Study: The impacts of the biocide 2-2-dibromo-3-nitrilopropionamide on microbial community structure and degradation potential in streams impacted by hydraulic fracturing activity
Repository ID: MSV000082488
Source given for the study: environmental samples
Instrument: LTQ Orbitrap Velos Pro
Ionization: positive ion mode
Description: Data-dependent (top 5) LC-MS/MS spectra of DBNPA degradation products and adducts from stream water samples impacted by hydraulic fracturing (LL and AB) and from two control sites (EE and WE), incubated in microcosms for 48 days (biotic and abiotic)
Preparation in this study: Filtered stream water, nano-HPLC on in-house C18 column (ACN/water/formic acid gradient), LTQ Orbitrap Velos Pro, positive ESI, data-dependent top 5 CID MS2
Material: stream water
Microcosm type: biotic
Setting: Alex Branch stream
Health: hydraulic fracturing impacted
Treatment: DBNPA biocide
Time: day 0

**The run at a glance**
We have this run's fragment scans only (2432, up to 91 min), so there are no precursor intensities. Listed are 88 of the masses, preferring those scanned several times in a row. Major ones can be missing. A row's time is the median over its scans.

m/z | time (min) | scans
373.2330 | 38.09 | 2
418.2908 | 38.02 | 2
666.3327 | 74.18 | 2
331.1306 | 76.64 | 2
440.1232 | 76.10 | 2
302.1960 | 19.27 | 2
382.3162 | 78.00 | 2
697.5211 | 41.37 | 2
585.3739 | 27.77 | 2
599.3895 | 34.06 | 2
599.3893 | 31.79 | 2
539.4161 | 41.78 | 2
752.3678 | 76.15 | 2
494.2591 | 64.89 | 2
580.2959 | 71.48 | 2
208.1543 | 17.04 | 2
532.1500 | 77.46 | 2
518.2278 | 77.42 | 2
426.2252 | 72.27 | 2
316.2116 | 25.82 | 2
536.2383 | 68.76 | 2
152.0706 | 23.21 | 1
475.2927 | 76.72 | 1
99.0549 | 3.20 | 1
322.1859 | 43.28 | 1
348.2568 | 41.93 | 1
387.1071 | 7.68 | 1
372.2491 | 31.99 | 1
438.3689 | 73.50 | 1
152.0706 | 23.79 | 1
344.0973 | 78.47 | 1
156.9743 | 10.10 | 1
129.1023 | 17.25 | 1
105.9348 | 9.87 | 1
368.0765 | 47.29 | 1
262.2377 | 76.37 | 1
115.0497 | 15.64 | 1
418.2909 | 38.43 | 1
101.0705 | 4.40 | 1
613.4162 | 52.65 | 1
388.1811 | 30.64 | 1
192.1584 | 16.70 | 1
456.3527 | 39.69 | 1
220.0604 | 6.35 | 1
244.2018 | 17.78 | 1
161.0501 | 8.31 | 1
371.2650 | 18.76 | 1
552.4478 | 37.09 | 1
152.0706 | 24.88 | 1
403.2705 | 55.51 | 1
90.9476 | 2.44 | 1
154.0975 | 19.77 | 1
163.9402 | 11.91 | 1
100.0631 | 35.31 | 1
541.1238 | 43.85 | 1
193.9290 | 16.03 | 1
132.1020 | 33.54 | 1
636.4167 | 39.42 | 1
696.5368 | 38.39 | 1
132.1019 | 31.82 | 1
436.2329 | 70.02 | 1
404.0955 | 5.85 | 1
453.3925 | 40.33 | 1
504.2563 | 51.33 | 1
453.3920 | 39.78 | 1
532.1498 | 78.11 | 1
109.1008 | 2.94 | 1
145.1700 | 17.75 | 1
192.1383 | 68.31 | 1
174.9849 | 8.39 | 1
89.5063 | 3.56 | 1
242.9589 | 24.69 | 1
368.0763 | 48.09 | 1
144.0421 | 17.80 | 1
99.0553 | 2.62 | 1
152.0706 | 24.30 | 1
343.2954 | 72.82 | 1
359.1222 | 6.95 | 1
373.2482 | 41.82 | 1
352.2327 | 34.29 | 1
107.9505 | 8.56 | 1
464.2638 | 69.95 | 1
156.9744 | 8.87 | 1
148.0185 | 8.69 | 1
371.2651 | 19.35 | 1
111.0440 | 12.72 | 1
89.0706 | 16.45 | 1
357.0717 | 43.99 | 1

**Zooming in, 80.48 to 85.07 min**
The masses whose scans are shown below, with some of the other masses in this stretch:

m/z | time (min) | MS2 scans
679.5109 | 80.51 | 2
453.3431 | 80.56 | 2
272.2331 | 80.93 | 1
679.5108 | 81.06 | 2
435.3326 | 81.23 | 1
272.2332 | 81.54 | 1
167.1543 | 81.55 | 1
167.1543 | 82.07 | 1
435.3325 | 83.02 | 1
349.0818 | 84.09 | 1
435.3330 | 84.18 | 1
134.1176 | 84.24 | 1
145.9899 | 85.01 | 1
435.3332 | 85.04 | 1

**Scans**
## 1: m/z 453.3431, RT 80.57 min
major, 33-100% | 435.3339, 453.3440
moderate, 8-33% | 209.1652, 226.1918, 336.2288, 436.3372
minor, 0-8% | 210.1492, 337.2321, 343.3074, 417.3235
Tentatively O=C1CCCCC(=O)NCCCCCCNC(=O)CCCCC(=O)NCCCCCCN1 (C24H44N4O4, [M+H]+).
Possible structures for C24H44N4O4 [M+H]+ (probability): O=C1CCCCC(=O)NCCCCCCNC(=O)CCCCC(=O)NCCCCCCN1 (65%) | O=C1CCCCCNC(=O)CCCCCNC(=O)CCCCCNC(=O)CCCCCN1 (8%) | other (27%)
Peak assignments: 209.1652 C12H21N2O+ | 210.1492 C12H20NO2+ | 226.1918 C12H24N3O+ | 336.2288 C18H30N3O3+ | 417.3235 C24H41N4O2+ loss of 2 H2O | 435.3339 C24H43N4O3+ loss of H2O | 453.3440 C24H45N4O4+ precursor

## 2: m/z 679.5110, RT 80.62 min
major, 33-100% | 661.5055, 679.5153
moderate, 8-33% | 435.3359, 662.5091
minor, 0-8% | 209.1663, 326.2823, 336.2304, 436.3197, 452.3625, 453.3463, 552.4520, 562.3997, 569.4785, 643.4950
Tentatively O=C1CCCCC(=O)NCCCCCCNC(=O)CCCCC(=O)NCCCCCCNC(=O)CCCCC(=O)NCCCCCCN1 (C36H66N6O6, [M+H]+).
Possible structures for C36H66N6O6 [M+H]+ (probability): O=C1CCCCC(=O)NCCCCCCNC(=O)CCCCC(=O)NCCCCCCNC(=O)CCCCC(=O)NCCCCCCN1 (64%) | other (36%)
Peak assignments: 435.3359 C24H43N4O3+ | 436.3197 C24H42N3O4+ | 452.3625 C24H46N5O3+ | 453.3463 C24H45N4O4+ | 643.4950 C36H63N6O4+ loss of 2 H2O | 661.5055 C36H65N6O5+ loss of H2O | 679.5153 C36H67N6O6+ precursor

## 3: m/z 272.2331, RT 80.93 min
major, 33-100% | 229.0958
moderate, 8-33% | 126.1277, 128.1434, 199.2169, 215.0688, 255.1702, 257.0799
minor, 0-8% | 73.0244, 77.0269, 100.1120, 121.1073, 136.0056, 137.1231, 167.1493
By mass alone: 128.1434 C8H18N+, 126.1277 C8H16N+. No confident formula. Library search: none.

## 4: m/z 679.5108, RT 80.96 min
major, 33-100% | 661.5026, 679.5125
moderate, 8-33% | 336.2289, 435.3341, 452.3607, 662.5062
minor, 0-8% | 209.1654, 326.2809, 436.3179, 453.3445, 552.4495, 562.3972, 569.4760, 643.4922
Tentatively O=C1CCCCC(=O)NCCCCCCNC(=O)CCCCC(=O)NCCCCCCNC(=O)CCCCC(=O)NCCCCCCN1 (C36H66N6O6, [M+H]+).
Possible structures for C36H66N6O6 [M+H]+ (probability): O=C1CCCCC(=O)NCCCCCCNC(=O)CCCCC(=O)NCCCCCCNC(=O)CCCCC(=O)NCCCCCCN1 (63%) | other (37%)
Peak assignments: 209.1654 C12H21N2O+ | 326.2809 C18H36N3O2+ | 336.2289 C18H30N3O3+ | 435.3341 C24H43N4O3+ | 436.3179 C24H42N3O4+ | 452.3607 C24H46N5O3+ | 453.3445 C24H45N4O4+ | 562.3972 C30H52N5O5+ | 643.4922 C36H63N6O4+ loss of 2 H2O | 661.5026 C36H65N6O5+ loss of H2O | 679.5125 C36H67N6O6+ precursor

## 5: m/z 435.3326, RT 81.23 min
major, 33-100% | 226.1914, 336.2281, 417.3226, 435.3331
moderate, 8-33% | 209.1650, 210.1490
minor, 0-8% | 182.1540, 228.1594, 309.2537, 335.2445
Ion formula probably C24H43N4O3+. Another ion of the same compound would help confirm this.
Peak assignments: 209.1650 C12H21N2O+ | 210.1490 C12H20NO2+ | 226.1914 C12H24N3O+ | 228.1594 C12H22NO3+ | 335.2445 C18H31N4O2+ | 336.2281 C18H30N3O3+ loss of C6H13N | 417.3226 C24H41N4O2+ loss of H2O | 435.3331 C24H43N4O3+ precursor

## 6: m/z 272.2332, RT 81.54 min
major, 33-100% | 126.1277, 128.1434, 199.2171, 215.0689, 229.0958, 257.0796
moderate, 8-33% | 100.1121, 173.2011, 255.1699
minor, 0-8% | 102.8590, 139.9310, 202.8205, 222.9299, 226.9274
By mass alone: 173.2011 C10H25N2+, 128.1434 C8H18N+, 126.1277 C8H16N+, 100.1121 C6H14N+. No confident formula. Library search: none.

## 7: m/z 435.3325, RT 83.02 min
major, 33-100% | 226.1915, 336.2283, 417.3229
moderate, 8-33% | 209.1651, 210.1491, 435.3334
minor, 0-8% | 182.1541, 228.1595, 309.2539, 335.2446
Ion formula probably C24H43N4O3+. Another ion of the same compound would help confirm this.
Peak assignments: 209.1651 C12H21N2O+ | 210.1491 C12H20NO2+ | 226.1915 C12H24N3O+ | 228.1595 C12H22NO3+ | 335.2446 C18H31N4O2+ | 336.2283 C18H30N3O3+ loss of C6H13N | 417.3229 C24H41N4O2+ loss of H2O | 435.3334 C24H43N4O3+ precursor

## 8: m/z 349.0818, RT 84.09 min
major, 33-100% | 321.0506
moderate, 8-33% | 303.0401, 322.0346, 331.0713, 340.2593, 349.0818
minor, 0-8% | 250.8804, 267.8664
Precursor loses H2O to 331.0713, C2H4 to 321.0506, C2H6O to 303.0401. Candidate ion formulas, none certain: C19H13N2O5+, score 0.64; C17H15F2N2O2S+, score 0.14. If right, neutral C19H12N2O5, [M+H]+. Assuming C19H13N2O5+: fragment formulas: 331.0713 C19H11N2O4+, 321.0506 C17H9N2O5+. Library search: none.

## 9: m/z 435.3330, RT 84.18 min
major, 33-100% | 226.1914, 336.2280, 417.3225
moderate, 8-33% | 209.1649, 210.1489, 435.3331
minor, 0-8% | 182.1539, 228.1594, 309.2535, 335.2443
Ion formula probably C24H43N4O3+. Another ion of the same compound would help confirm this.
Peak assignments: 209.1649 C12H21N2O+ | 210.1489 C12H20NO2+ | 226.1914 C12H24N3O+ | 228.1594 C12H22NO3+ | 335.2443 C18H31N4O2+ | 336.2280 C18H30N3O3+ loss of C6H13N | 417.3225 C24H41N4O2+ loss of H2O | 435.3331 C24H43N4O3+ precursor

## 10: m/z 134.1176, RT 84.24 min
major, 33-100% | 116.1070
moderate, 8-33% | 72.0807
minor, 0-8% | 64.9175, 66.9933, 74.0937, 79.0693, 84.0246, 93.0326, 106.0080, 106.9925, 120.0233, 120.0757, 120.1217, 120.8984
Ion formula probably C6H16NO2+. The call may need more than this one scan.
Peak assignments: 72.0807 C4H10N+ loss of C2H6O2 | 116.1070 C6H14NO+ loss of H2O

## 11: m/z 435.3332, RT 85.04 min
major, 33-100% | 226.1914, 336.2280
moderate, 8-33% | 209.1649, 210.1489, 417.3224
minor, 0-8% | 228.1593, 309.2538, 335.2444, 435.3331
Ion formula probably C24H43N4O3+. Another ion of the same compound would help confirm this.
Peak assignments: 209.1649 C12H21N2O+ | 210.1489 C12H20NO2+ | 226.1914 C12H24N3O+ | 335.2444 C18H31N4O2+ | 336.2280 C18H30N3O3+ loss of C6H13N | 417.3224 C24H41N4O2+ loss of H2O | 435.3331 C24H43N4O3+ precursor

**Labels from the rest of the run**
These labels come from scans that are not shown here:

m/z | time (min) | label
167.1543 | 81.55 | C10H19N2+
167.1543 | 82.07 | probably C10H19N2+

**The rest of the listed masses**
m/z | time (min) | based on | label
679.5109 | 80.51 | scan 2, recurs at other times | tentatively O=C1CCCCC(=O)NCCCCCCNC(=O)CCCCC(=O)NCCCCCCNC(=O)CCCCC(=O)NCCCCCCN1, C36H66N6O6 [M+H]+, usually a lab contaminant (perhaps background, or a peak's tail)
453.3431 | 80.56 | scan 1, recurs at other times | tentatively O=C1CCCCC(=O)NCCCCCCNC(=O)CCCCC(=O)NCCCCCCN1, C24H44N4O4 [M+H]+, usually a lab contaminant (perhaps background, or a peak's tail)
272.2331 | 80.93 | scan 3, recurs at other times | unknown (perhaps background, or a peak's tail)
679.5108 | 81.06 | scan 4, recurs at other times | tentatively O=C1CCCCC(=O)NCCCCCCNC(=O)CCCCC(=O)NCCCCCCNC(=O)CCCCC(=O)NCCCCCCN1, C36H66N6O6 [M+H]+, usually a lab contaminant (perhaps background, or a peak's tail)
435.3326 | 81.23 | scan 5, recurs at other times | tentatively C24H43N4O3+ (perhaps background, or a peak's tail)
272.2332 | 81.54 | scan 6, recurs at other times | unknown (perhaps background, or a peak's tail)
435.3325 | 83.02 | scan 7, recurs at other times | tentatively C24H43N4O3+ (perhaps background, or a peak's tail)
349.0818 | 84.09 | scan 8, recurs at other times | unknown (perhaps background, or a peak's tail)
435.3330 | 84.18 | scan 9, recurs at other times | tentatively C24H43N4O3+ (perhaps background, or a peak's tail)
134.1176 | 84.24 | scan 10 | tentatively C6H16NO2+
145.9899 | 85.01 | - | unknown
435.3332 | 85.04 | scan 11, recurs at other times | tentatively C24H43N4O3+ (perhaps background, or a peak's tail)